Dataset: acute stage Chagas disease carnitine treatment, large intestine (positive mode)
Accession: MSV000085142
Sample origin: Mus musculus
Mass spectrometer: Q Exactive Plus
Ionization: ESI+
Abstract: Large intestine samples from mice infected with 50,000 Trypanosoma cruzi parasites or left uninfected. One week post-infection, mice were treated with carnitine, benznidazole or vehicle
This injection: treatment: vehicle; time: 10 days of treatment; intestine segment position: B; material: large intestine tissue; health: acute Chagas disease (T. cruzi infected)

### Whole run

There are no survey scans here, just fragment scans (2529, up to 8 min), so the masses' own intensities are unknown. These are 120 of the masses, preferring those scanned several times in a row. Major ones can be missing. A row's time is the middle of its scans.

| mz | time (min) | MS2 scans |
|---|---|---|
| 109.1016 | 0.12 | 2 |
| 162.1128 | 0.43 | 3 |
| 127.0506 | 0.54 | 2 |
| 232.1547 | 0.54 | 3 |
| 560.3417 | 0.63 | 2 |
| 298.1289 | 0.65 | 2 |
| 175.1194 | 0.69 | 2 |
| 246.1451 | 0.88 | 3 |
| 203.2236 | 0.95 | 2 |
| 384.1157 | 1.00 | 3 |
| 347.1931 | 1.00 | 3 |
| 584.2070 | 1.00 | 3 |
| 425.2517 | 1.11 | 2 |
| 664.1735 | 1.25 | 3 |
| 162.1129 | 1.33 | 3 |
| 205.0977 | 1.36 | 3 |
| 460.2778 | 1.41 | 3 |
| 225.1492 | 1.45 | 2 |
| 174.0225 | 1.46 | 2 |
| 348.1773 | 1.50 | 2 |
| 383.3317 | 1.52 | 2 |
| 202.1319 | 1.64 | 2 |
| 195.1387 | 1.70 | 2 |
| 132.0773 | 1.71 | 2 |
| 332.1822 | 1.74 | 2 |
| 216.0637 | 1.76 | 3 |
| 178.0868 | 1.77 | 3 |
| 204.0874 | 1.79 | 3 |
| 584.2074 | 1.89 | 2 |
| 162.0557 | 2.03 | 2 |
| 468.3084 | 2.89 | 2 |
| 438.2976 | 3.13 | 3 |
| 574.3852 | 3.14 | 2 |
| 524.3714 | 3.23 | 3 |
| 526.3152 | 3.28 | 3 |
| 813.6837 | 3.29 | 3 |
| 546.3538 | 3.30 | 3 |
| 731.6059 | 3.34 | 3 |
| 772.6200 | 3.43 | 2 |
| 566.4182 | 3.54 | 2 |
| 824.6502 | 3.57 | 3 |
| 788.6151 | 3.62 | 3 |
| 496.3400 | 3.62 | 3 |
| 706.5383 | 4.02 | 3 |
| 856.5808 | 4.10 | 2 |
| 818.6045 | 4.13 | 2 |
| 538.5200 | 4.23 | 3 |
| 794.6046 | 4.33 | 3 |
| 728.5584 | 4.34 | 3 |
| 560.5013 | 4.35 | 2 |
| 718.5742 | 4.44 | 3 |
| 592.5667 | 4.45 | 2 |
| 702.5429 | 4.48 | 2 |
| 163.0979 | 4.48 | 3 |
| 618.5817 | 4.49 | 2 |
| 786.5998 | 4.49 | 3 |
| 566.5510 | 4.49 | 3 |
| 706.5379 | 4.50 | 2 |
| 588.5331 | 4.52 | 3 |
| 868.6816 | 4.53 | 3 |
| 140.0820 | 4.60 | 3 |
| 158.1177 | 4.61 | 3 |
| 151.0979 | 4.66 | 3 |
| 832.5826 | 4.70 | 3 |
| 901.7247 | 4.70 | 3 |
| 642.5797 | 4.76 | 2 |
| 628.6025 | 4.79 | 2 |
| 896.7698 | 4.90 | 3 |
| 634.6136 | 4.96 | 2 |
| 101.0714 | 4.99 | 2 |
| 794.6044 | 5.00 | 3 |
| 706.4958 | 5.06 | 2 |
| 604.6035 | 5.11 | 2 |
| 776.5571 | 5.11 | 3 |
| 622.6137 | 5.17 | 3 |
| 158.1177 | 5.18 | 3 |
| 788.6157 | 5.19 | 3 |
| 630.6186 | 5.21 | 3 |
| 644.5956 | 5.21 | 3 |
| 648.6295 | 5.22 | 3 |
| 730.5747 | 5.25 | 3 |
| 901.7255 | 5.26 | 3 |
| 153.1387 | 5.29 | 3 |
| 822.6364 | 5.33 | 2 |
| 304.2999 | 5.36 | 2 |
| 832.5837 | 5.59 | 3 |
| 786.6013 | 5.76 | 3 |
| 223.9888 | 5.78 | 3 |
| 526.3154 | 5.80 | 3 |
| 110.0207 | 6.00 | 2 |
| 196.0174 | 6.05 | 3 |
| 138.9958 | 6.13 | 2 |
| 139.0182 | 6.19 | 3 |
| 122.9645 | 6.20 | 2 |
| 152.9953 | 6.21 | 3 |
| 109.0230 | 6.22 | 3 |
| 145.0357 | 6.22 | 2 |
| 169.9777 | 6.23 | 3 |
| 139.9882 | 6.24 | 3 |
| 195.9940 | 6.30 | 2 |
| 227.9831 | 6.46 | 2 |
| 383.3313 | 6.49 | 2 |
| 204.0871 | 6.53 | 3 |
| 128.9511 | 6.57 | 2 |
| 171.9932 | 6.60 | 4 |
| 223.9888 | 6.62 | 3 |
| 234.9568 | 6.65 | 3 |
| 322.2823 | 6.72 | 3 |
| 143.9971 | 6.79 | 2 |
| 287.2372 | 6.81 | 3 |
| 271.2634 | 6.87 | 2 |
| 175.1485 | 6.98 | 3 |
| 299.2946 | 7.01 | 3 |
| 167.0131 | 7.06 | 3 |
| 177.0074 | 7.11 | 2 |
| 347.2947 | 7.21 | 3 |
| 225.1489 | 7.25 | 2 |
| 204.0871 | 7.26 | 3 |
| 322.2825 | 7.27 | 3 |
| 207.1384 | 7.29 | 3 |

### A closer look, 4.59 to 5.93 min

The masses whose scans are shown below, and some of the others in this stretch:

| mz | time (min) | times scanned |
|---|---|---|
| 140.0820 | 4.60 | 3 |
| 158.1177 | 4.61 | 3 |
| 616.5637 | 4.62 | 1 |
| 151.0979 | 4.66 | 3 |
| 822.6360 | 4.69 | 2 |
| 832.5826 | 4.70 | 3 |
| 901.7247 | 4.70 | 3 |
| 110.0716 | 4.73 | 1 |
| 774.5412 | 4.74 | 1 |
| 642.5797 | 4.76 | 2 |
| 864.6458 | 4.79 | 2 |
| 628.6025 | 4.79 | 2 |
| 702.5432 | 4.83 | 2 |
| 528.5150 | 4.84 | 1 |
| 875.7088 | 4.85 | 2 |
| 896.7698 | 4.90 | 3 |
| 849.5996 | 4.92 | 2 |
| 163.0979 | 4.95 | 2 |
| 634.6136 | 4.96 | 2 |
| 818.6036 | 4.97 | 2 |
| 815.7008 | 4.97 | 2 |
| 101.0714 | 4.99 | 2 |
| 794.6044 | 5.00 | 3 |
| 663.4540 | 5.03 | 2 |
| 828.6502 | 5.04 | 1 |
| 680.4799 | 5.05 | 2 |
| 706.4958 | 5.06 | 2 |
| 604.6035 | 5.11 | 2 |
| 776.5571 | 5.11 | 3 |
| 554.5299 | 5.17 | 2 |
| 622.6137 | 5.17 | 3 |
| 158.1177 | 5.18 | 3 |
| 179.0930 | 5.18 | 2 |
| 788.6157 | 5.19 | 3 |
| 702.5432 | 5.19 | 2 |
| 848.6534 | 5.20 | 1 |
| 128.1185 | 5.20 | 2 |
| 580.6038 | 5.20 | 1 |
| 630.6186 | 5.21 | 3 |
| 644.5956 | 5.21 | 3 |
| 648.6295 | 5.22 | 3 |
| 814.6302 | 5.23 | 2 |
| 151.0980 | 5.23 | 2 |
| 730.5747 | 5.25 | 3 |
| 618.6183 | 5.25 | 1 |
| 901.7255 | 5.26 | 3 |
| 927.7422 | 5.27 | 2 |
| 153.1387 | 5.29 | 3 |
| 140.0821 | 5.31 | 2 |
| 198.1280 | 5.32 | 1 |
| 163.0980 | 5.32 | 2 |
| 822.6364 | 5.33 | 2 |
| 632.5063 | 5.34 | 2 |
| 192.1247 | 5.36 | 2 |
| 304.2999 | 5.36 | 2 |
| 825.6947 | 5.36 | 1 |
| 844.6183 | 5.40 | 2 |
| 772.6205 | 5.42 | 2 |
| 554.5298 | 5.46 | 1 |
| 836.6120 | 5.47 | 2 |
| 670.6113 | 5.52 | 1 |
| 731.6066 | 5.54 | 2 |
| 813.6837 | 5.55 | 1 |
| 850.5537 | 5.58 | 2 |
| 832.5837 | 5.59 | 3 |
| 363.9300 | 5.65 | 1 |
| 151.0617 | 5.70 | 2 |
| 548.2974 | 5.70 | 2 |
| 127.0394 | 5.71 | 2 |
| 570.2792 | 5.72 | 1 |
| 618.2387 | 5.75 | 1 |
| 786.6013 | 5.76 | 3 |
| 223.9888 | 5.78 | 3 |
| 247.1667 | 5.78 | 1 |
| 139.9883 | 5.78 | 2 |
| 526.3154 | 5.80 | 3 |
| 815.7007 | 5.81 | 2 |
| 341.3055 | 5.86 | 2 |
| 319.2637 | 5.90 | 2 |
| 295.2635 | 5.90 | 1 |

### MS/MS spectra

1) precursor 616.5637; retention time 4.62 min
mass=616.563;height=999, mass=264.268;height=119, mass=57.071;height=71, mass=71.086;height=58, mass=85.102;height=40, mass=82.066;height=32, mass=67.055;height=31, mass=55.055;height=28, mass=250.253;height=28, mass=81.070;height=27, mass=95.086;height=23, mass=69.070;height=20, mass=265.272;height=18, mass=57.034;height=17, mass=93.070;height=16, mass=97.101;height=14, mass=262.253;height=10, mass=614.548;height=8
Ion formula probably C38H75NNaO3+.
Peak assignments:
  m/z 55.055 C4H7+
  m/z 57.034 C3H5O+
  m/z 57.071 C4H9+
  m/z 67.055 C5H7+
  m/z 69.070 C5H9+
  m/z 71.086 C5H11+
  m/z 81.070 C6H9+
  m/z 82.066 C5H8N+
  m/z 85.102 C6H13+
  m/z 93.070 C7H9+
  m/z 95.086 C7H11+
  m/z 97.101 C7H13+
  m/z 250.253 C17H32N+
  m/z 262.253 C18H32N+
  m/z 264.268 C18H34N+
  m/z 616.563 C38H75NNaO3+ precursor

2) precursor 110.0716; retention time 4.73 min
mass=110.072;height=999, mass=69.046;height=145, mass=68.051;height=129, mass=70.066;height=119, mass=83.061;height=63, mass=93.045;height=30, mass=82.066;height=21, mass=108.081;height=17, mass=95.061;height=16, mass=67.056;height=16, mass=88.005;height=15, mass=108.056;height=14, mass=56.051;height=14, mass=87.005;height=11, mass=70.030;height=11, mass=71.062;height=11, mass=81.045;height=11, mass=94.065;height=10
Composition C5H8N3+; not identified further. A better scan would help confirm this.

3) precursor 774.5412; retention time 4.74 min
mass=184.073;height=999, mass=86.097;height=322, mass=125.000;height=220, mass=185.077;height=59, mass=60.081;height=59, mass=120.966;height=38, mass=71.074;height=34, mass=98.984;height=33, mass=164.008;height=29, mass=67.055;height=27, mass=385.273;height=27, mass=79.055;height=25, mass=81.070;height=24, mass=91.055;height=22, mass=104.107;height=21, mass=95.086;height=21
Ion formula probably C45H77NO7P+. Class: Glycerophospholipids. A better scan would help confirm this.
Peak assignments:
  m/z 60.081 C3H10N+
  m/z 86.097 C5H12N+
  m/z 125.000 C2H6O4P+
  m/z 184.073 C5H15NO4P+

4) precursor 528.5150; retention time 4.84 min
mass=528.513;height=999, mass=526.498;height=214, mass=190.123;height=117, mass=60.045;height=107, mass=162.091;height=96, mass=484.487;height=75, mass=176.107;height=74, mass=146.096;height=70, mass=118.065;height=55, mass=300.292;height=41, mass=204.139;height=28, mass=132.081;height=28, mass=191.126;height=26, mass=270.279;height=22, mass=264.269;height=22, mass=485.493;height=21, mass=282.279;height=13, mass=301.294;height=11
Ranked ion formulas (unconfirmed): C36H66NO+ 0.84. If right, neutral C36H65NO, [M+H]+. Assuming C36H66NO+: fragment formulas: 484.487 C34H62N+, 282.279 C18H36NO+, 270.279 C17H36NO+, 264.269 C18H34N+, 204.139 C13H18NO+, 190.123 C12H16NO+, 176.107 C11H14NO+, 162.091 C10H12NO+, 146.096 C10H12N+, 132.081 C9H10N+, 118.065 C8H8N+, 60.045 C2H6NO+. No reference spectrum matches.

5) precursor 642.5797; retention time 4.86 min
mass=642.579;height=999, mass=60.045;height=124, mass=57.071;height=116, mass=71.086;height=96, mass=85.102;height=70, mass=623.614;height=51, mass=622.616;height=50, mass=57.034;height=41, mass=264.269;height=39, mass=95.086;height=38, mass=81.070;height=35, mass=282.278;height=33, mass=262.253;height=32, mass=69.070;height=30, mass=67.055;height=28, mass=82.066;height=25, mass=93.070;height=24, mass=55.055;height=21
Ion C40H77NNaO3+, likely [M+Na]+ of C40H77NO3; structure open.
Peak assignments:
  m/z 55.055 C4H7+
  m/z 57.034 C3H5O+
  m/z 57.071 C4H9+
  m/z 60.045 C2H6NO+
  m/z 67.055 C5H7+
  m/z 69.070 C5H9+
  m/z 71.086 C5H11+
  m/z 81.070 C6H9+
  m/z 82.066 C5H8N+
  m/z 85.102 C6H13+
  m/z 93.070 C7H9+
  m/z 95.086 C7H11+
  m/z 262.253 C18H32N+
  m/z 264.269 C18H34N+
  m/z 642.579 C40H77NNaO3+ precursor

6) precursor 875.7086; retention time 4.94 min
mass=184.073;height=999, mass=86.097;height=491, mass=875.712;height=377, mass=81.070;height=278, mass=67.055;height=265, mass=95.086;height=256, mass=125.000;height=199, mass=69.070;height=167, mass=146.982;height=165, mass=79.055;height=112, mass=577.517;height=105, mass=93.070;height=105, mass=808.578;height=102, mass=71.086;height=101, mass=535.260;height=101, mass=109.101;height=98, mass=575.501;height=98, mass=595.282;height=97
By mass alone: 109.101 C8H13+, 95.086 C7H11+, 93.070 C7H9+, 86.097 C5H12N+, 81.070 C6H9+, 79.055 C6H7+, 71.086 C5H11+, 69.070 C5H9+, 67.055 C5H7+. No confident formula. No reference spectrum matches.

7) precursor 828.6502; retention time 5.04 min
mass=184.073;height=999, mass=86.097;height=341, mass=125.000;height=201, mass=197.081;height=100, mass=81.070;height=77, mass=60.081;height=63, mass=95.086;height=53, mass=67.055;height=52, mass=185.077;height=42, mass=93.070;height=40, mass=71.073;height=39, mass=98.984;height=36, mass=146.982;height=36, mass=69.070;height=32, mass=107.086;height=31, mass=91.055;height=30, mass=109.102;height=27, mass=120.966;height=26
Ion C47H91NO8P+, likely [M+H]+ of C47H90NO8P; structure open. Class: Glycerophospholipids.
Peak assignments:
  m/z 60.081 C3H10N+
  m/z 67.055 C5H7+
  m/z 81.070 C6H9+
  m/z 86.097 C5H12N+
  m/z 95.086 C7H11+
  m/z 125.000 C2H6O4P+
  m/z 184.073 C5H15NO4P+
  m/z 197.081 C10H13O4+

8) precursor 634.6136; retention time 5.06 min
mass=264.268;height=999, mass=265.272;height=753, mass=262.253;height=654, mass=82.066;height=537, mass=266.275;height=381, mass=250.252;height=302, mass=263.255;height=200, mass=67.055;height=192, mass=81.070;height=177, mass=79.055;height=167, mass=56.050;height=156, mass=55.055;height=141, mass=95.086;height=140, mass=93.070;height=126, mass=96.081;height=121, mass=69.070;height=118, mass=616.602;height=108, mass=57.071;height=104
Composition C41H80NO3+; not identified further. Class: Sphingolipids.
Peak assignments:
  m/z 55.055 C4H7+
  m/z 56.050 C3H6N+
  m/z 57.071 C4H9+
  m/z 67.055 C5H7+
  m/z 69.070 C5H9+
  m/z 79.055 C6H7+
  m/z 81.070 C6H9+
  m/z 82.066 C5H8N+
  m/z 93.070 C7H9+
  m/z 95.086 C7H11+
  m/z 96.081 C6H10N+
  m/z 262.253 C18H32N+
  m/z 616.602 C41H78NO2+ (H2O lost)

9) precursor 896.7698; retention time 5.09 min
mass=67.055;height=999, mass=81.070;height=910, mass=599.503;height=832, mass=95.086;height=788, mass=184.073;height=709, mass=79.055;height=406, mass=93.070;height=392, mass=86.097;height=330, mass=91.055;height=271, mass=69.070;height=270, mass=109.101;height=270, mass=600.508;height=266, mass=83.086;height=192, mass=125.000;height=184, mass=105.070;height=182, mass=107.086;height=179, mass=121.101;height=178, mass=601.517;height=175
The ion is best explained as C57H102NO6+.
Peak assignments:
  m/z 67.055 C5H7+
  m/z 69.070 C5H9+
  m/z 79.055 C6H7+
  m/z 81.070 C6H9+
  m/z 83.086 C6H11+
  m/z 86.097 C5H12N+
  m/z 91.055 C7H7+
  m/z 93.070 C7H9+
  m/z 95.086 C7H11+
  m/z 105.070 C8H9+
  m/z 107.086 C8H11+
  m/z 109.101 C8H13+
  m/z 121.101 C9H13+
  m/z 599.503 C39H67O4+

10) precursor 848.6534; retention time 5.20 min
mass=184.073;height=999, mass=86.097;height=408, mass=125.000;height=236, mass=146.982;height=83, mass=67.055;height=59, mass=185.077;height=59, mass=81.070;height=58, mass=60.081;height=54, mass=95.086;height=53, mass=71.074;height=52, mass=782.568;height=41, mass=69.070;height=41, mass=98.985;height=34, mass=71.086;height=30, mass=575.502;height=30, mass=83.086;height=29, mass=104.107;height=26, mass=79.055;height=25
Ion C50H91NO7P+, likely [M+H]+ of C50H90NO7P; structure open.
Peak assignments:
  m/z 60.081 C3H10N+
  m/z 67.055 C5H7+
  m/z 69.070 C5H9+
  m/z 81.070 C6H9+
  m/z 86.097 C5H12N+
  m/z 95.086 C7H11+
  m/z 125.000 C2H6O4P+
  m/z 184.073 C5H15NO4P+

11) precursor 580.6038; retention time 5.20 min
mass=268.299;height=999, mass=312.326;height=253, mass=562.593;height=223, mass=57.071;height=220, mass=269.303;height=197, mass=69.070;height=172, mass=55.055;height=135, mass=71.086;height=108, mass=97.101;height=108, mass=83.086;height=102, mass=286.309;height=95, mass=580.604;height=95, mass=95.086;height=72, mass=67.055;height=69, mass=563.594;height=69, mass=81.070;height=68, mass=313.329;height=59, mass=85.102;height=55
Ion C38H78NO2+, likely [M+H]+ of C38H77NO2; structure open.
Peak assignments:
  m/z 55.055 C4H7+
  m/z 57.071 C4H9+
  m/z 67.055 C5H7+
  m/z 69.070 C5H9+
  m/z 71.086 C5H11+
  m/z 81.070 C6H9+
  m/z 83.086 C6H11+
  m/z 85.102 C6H13+
  m/z 95.086 C7H11+
  m/z 97.101 C7H13+
  m/z 268.299 C18H38N+
  m/z 312.326 C20H42NO+
  m/z 562.593 C38H76NO+ (H2O lost)
  m/z 580.604 C38H78NO2+ precursor
Candidates for C38H77NO2 [M+H]+, with the chance of each:
  N-[(2S,3R)-3-hydroxyoctadecan-2-yl]icosanamide, CCCCCCCCCCCCCCCCCCCC(=O)NC(C)C(O)CCCCCCCCCCCCCCC, p=0.28
  N-(1-hydroxyoctadecan-2-yl)icosanamide, CCCCCCCCCCCCCCCCCCCC(=O)NC(CO)CCCCCCCCCCCCCCCC, p=0.07
  not listed, p=0.65

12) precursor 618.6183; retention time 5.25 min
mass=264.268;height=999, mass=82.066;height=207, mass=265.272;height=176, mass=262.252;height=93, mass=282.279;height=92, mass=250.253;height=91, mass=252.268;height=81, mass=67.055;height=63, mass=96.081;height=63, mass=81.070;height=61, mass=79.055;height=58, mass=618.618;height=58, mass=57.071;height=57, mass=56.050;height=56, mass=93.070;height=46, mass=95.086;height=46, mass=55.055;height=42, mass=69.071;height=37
Level 3: Cer 18:1;O2/23:0 | C41H81NO3 | [M+H-H2O]+. Double-bond positions are not determined.
Peak assignments:
  m/z 55.055 C4H7+
  m/z 56.050 C3H6N+
  m/z 57.071 C4H9+
  m/z 67.055 C5H7+
  m/z 79.055 C6H7+
  m/z 81.070 C6H9+
  m/z 82.066 C5H8N+
  m/z 93.070 C7H9+
  m/z 95.086 C7H11+
  m/z 96.081 C6H10N+
  m/z 250.253 C17H32N+
  m/z 252.268 C17H34N+
  m/z 262.252 C18H32N+
  m/z 264.268 C18H34N+
  m/z 282.279 C18H36NO+
  m/z 618.618 C41H80NO2+ precursor

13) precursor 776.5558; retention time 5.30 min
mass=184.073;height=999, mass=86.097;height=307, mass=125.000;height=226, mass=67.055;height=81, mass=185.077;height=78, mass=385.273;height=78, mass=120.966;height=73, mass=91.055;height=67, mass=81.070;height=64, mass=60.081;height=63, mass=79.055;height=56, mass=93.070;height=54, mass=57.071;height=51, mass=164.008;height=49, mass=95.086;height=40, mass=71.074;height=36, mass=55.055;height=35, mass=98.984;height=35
Composition C45H79NO7P+; not identified further. Class: Glycerophospholipids.
Peak assignments:
  m/z 57.071 C4H9+
  m/z 60.081 C3H10N+
  m/z 67.055 C5H7+
  m/z 79.055 C6H7+
  m/z 81.070 C6H9+
  m/z 86.097 C5H12N+
  m/z 91.055 C7H7+
  m/z 93.070 C7H9+
  m/z 95.086 C7H11+
  m/z 125.000 C2H6O4P+
  m/z 184.073 C5H15NO4P+
  m/z 385.273 C18H42O6P+

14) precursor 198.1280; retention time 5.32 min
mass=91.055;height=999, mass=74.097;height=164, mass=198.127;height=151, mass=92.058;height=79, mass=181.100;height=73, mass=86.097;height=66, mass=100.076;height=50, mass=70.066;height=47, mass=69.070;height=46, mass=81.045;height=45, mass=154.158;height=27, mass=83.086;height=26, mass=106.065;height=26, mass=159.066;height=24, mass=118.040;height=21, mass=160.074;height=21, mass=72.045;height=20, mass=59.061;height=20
Composition C14H16N+; not identified further.
Peak assignments:
  m/z 69.070 C5H9+
  m/z 70.066 C4H8N+
  m/z 91.055 C7H7+
  m/z 198.127 C14H16N+ precursor

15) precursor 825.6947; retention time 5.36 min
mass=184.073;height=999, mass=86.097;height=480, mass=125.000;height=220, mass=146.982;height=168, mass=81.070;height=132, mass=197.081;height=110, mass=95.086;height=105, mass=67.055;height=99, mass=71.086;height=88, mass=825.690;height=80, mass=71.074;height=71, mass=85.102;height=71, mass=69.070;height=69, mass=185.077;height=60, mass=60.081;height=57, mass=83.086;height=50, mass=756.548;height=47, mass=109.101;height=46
By mass alone: 95.086 C7H11+, 86.097 C5H12N+, 85.102 C6H13+, 81.070 C6H9+, 71.086 C5H11+, 69.070 C5H9+, 67.055 C5H7+, 60.081 C3H10N+. No confident formula. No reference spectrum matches.

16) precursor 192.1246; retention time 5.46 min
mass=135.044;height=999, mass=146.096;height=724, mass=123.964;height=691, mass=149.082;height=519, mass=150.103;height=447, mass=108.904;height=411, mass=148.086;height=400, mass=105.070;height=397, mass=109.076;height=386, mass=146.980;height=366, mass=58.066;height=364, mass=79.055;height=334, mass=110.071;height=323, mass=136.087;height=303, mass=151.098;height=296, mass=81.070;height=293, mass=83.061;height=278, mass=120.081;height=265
Ion formula probably C9H14N5+. A better scan would help confirm this.
Peak assignments:
  m/z 58.066 C3H8N+
  m/z 79.055 C6H7+
  m/z 81.070 C6H9+
  m/z 83.061 C4H7N2+
  m/z 109.076 C6H9N2+ (C3H5N3 lost)
  m/z 110.071 C5H8N3+ (C4H6N2 lost)
  m/z 136.087 C7H10N3+ (C2H4N2 lost)
  m/z 148.086 C8H10N3+ (CH4N2 lost)
  m/z 149.082 C7H9N4+ (C2H5N lost)
  m/z 150.103 C8H12N3+ (CH2N2 lost)
  m/z 151.098 C7H11N4+ (C2H3N lost)

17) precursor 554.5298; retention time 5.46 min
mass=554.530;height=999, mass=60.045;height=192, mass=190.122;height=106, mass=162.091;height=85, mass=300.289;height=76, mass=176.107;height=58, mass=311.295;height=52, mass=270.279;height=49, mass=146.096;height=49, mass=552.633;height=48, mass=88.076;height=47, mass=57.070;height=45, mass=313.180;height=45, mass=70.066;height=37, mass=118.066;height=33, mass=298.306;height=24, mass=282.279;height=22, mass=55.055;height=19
Ranked ion formulas (unconfirmed): C38H68NO+ 0.66. If right, neutral C38H67NO, [M+H]+. Assuming C38H68NO+: fragment formulas: 282.279 C18H36NO+, 270.279 C17H36NO+, 190.122 C12H16NO+, 176.107 C11H14NO+, 162.091 C10H12NO+, 146.096 C10H12N+, 118.066 C8H8N+, 88.076 C4H10NO+, 70.066 C4H8N+, 60.045 C2H6NO+, 57.070 C4H9+, 55.055 C4H7+. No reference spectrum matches.

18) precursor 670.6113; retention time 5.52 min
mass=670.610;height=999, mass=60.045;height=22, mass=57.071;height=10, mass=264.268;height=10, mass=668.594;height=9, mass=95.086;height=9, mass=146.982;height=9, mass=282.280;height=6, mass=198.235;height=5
Lipid Cer 42:2;O2 (C42H81NO3, [M+Na]+); chains and positions are not fixed. Another ion of the same compound would help confirm this.
Peak assignments:
  m/z 57.071 C4H9+
  m/z 60.045 C2H6NO+
  m/z 95.086 C7H11+
  m/z 264.268 C16H35NNa+
  m/z 282.280 C18H36NO+
  m/z 670.610 C42H81NNaO3+ precursor

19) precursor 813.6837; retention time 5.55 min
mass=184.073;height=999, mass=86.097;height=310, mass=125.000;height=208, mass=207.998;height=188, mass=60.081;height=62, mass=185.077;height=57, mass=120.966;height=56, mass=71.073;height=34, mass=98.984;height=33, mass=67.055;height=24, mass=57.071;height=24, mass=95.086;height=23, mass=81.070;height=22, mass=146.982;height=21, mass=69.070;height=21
Lipid SM 42:2;O2 (C47H93N2O6P, [M+H]+); chains and positions are not fixed.
Peak assignments:
  m/z 60.081 C3H10N+
  m/z 86.097 C5H12N+
  m/z 125.000 C2H6O4P+
  m/z 184.073 C5H15NO4P+

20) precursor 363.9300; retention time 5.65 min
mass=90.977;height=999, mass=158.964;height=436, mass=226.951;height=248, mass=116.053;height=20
Reads as inorganic or metal-containing ion.

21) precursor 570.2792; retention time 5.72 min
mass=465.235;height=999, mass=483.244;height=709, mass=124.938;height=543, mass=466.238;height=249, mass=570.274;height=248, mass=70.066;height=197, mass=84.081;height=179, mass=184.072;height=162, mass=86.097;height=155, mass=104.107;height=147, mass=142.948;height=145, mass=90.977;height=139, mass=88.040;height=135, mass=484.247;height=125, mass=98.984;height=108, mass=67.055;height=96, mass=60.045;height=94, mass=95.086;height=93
By mass alone: 104.107 C5H14NO+, 95.086 C7H11+, 88.040 C3H6NO2+, 86.097 C5H12N+, 84.081 C5H10N+, 70.066 C4H8N+, 67.055 C5H7+, 60.045 C2H6NO+. Possible markers: 84.081 (lysine or pipecolate immonium), 70.066 (proline immonium). No confident formula. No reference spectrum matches.

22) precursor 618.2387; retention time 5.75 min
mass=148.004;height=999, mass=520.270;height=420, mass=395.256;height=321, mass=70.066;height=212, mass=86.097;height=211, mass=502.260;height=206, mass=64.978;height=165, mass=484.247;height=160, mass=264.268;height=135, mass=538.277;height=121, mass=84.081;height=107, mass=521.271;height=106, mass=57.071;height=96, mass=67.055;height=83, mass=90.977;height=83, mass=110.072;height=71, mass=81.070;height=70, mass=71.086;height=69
Ion C26H45NNaO10S2+, likely [M+Na]+ of C26H45NO10S2; structure open.
Peak assignments:
  m/z 57.071 C4H9+
  m/z 67.055 C5H7+
  m/z 70.066 C4H8N+
  m/z 71.086 C5H11+
  m/z 81.070 C6H9+
  m/z 84.081 C5H10N+
  m/z 86.097 C5H12N+
  m/z 264.268 C18H34N+
  m/z 538.277 C26H43NaO10+•
Candidates for C26H45NO10S2 [M+Na]+, with the chance of each:
  3-Sulfocholyltaurine, CC(CCC(=O)NCCS(=O)(=O)O)C1CCC2C3C(O)CC4CC(OS(=O)(=O)O)CCC4(C)C3CC(O)C12C, p=0.08
  CC(CCC(=O)NCCS(=O)(=O)O)C1CCC2C3C(OS(=O)(=O)O)C(O)C4CC(O)CCC4(C)C3CCC12C, p=0.03
  not listed, p=0.89

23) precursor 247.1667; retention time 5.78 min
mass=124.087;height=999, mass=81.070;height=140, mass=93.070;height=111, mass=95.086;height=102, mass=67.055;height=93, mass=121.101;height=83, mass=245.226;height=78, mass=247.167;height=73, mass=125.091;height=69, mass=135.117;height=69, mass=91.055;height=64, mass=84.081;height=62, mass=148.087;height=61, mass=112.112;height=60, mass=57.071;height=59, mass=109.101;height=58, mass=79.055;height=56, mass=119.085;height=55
Composition C12H19N6+; not identified further.
Peak assignments:
  m/z 57.071 C4H9+
  m/z 67.055 C5H7+
  m/z 79.055 C6H7+
  m/z 81.070 C6H9+
  m/z 84.081 C5H10N+
  m/z 91.055 C7H7+
  m/z 93.070 C7H9+
  m/z 95.086 C7H11+
  m/z 109.101 C8H13+
  m/z 112.112 C7H14N+
  m/z 124.087 C6H10N3+
  m/z 148.087 C8H10N3+ (C4H9N3 lost)
  m/z 247.167 C12H19N6+ precursor

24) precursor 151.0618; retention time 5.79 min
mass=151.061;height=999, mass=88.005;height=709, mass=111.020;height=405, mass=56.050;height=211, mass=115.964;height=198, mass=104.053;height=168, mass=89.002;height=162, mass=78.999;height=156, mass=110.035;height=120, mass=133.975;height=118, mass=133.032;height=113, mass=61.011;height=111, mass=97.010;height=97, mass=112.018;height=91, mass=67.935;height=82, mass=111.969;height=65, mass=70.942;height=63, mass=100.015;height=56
Ion formula probably C6H7N4O+. A better scan would help confirm this.

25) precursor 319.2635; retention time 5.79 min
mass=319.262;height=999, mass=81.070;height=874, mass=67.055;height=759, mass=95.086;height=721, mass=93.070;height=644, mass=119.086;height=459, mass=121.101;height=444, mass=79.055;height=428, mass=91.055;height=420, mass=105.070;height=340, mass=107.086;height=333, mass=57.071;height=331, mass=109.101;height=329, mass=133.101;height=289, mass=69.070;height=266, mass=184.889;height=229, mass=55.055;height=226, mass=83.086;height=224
Level 4: C21H34O2 | [M+H]+.
Peak assignments:
  m/z 55.055 C4H7+
  m/z 57.071 C4H9+
  m/z 67.055 C5H7+
  m/z 69.070 C5H9+
  m/z 79.055 C6H7+
  m/z 81.070 C6H9+
  m/z 83.086 C6H11+
  m/z 91.055 C7H7+
  m/z 93.070 C7H9+
  m/z 95.086 C7H11+
  m/z 105.070 C8H9+
  m/z 107.086 C8H11+
  m/z 109.101 C8H13+
  m/z 119.086 C9H11+
  m/z 121.101 C9H13+
  m/z 133.101 C10H13+
  m/z 319.262 C21H35O2+ precursor

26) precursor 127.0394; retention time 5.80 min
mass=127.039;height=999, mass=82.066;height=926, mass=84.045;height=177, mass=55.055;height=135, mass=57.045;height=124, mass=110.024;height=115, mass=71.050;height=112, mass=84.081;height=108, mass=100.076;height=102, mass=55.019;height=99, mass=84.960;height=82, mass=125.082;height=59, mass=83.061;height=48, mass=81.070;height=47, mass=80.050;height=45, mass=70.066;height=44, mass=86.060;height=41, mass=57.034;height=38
By mass alone: 71.050 C4H7O+, 57.045 C2H5N2+, 55.055 C4H7+, 55.019 C3H3O+. No confident formula. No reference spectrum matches.

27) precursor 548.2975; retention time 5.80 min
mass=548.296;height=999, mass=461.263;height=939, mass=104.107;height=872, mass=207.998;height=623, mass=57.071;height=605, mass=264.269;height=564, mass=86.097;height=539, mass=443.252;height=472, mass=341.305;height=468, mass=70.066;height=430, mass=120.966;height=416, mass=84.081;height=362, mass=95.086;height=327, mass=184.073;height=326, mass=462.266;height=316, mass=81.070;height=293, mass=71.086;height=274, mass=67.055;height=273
Composition C24H48NNaO9P+; not identified further. Class: Glycerophospholipids. A better scan would help confirm this.
Peak assignments:
  m/z 57.071 C4H9+
  m/z 67.055 C5H7+
  m/z 70.066 C4H8N+
  m/z 71.086 C5H11+
  m/z 81.070 C6H9+
  m/z 84.081 C5H10N+
  m/z 86.097 C5H12N+
  m/z 95.086 C7H11+
  m/z 104.107 C5H14NO+
  m/z 207.998 C3H8NNaO6P+
  m/z 264.269 C18H34N+
  m/z 341.305 C21H41O3+
  m/z 548.296 C24H48NNaO9P+ precursor

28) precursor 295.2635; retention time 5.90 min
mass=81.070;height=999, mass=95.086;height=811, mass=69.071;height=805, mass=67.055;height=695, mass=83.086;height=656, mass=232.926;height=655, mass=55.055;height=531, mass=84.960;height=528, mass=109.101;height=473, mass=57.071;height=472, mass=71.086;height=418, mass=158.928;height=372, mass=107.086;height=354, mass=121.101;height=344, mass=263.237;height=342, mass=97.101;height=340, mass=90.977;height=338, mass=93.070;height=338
The ion is best explained as C19H35O2+.
Peak assignments:
  m/z 55.055 C4H7+
  m/z 57.071 C4H9+
  m/z 67.055 C5H7+
  m/z 69.071 C5H9+
  m/z 71.086 C5H11+
  m/z 81.070 C6H9+
  m/z 83.086 C6H11+
  m/z 93.070 C7H9+
  m/z 95.086 C7H11+
  m/z 97.101 C7H13+
  m/z 107.086 C8H11+
  m/z 109.101 C8H13+
  m/z 121.101 C9H13+
  m/z 263.237 C18H31O+ (CH4O lost)

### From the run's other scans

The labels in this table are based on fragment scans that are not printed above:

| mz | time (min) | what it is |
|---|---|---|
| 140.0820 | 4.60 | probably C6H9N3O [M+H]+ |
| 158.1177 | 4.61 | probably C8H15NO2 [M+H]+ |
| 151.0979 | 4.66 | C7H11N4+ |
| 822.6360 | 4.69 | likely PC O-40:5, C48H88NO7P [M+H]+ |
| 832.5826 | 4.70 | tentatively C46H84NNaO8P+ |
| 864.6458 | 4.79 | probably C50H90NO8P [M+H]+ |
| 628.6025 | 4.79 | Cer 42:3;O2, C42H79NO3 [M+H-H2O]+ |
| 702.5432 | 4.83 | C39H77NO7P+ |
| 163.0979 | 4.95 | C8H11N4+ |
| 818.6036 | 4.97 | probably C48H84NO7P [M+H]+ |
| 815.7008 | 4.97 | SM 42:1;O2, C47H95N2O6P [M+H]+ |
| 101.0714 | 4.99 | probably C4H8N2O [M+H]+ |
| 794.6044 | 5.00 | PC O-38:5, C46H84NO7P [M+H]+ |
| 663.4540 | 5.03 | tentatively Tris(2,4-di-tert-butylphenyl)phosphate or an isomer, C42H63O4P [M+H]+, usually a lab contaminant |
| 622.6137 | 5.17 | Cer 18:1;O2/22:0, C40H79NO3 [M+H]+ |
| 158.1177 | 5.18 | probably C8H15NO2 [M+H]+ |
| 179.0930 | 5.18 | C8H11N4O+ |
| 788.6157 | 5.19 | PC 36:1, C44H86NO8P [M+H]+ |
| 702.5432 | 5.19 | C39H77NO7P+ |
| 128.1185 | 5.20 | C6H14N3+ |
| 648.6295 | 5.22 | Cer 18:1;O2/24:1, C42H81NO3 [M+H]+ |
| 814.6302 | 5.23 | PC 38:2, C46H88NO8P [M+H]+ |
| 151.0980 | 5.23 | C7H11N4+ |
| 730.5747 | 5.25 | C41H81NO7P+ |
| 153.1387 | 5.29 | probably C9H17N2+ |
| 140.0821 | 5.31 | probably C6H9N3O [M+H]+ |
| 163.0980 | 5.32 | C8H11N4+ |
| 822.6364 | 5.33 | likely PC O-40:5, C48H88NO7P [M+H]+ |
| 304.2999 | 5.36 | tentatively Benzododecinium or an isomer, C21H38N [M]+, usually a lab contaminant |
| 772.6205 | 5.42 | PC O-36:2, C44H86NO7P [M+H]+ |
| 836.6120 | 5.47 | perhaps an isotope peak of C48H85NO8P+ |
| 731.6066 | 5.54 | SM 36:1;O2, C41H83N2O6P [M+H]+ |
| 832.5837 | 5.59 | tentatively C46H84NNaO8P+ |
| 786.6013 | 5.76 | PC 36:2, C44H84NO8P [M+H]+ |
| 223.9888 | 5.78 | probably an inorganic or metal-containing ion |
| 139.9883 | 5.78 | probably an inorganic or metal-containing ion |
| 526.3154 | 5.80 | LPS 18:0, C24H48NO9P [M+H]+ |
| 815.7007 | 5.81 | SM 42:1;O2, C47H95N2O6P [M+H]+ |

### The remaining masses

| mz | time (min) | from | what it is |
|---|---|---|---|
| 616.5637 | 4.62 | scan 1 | tentatively C38H75NNaO3+ |
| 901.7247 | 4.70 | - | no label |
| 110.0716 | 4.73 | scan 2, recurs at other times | probably C5H8N3+ (perhaps background, or a peak's tail) |
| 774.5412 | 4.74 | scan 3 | tentatively C45H77NO7P+ |
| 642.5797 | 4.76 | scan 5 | probably C40H77NO3 [M+Na]+ |
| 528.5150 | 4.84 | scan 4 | no label |
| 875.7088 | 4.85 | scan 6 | no label |
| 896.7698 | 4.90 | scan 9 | C57H102NO6+ |
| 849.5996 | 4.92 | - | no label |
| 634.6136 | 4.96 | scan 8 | C41H80NO3+ |
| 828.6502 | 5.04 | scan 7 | probably C47H90NO8P [M+H]+ |
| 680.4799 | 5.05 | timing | probably [M+NH4]+ of the molecule that gives 663.4540 (tentatively Tris(2,4-di-tert-butylphenyl)phosphate or an isomer), usually a lab contaminant |
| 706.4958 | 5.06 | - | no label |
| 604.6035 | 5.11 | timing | probably [M+H-H2O]+ of the molecule that gives 622.6137 (Cer 18:1;O2/22:0) |
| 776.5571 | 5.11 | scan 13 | C45H79NO7P+ |
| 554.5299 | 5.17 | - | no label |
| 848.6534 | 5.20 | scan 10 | probably C50H90NO7P [M+H]+ |
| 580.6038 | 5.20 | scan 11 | probably C38H77NO2 [M+H]+ |
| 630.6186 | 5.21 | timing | probably [M+H-H2O]+ of the molecule that gives 648.6295 (Cer 18:1;O2/24:1) |
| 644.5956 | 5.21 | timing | probably [M+Na]+ of the molecule that gives 622.6137 (Cer 18:1;O2/22:0) |
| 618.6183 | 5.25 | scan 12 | Cer 18:1;O2/23:0, C41H81NO3 [M+H-H2O]+ |
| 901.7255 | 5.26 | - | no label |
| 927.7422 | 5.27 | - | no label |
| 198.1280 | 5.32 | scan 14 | C14H16N+ |
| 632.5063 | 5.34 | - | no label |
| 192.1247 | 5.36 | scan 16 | tentatively C9H14N5+ |
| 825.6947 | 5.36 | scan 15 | no label |
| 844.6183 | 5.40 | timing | probably [M+Na]+ of the molecule that gives 822.6364 (likely PC O-40:5) |
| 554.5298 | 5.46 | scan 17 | no label |
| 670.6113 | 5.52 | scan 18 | likely Cer 42:2;O2, C42H81NO3 [M+Na]+ |
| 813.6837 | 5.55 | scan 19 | SM 42:2;O2, C47H93N2O6P [M+H]+ |
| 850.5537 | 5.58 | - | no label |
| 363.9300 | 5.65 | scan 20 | probably an inorganic or metal-containing ion |
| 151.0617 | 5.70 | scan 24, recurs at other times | tentatively C6H7N4O+ (perhaps background, or a peak's tail) |
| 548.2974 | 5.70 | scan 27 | probably C24H48NNaO9P+ |
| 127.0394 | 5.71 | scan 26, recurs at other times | no label (perhaps background, or a peak's tail) |
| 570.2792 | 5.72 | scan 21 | no label |
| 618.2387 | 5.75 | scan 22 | probably C26H45NO10S2 [M+Na]+ |
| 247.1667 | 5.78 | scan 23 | C12H19N6+ |
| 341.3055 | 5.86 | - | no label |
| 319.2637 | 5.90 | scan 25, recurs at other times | probably C21H34O2 [M+H]+ (perhaps background, or a peak's tail) |
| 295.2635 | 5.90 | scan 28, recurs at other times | C19H35O2+ (perhaps background, or a peak's tail) |

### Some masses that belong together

- At 5.03 min, 2 masses probably come from one molecule, tentatively Tris(2,4-di-tert-butylphenyl)phosphate or an isomer (C42H63O4P), usually a lab contaminant: 663.4540 [M+H]+ and 680.4799 [M+NH4]+.
- At 5.17 min, 3 masses probably come from one molecule, Cer 18:1;O2/22:0 (C40H79NO3): 622.6137 [M+H]+, 644.5956 [M+Na]+ and 604.6035 [M+H-H2O]+.
- At 5.22 min, 2 masses probably come from one molecule, Cer 18:1;O2/24:1 (C42H81NO3): 648.6295 [M+H]+ and 630.6186 [M+H-H2O]+.
- At 5.33 min, 2 masses probably come from one molecule, likely PC O-40:5 (C48H88NO7P): 822.6364 [M+H]+ and 844.6183 [M+Na]+.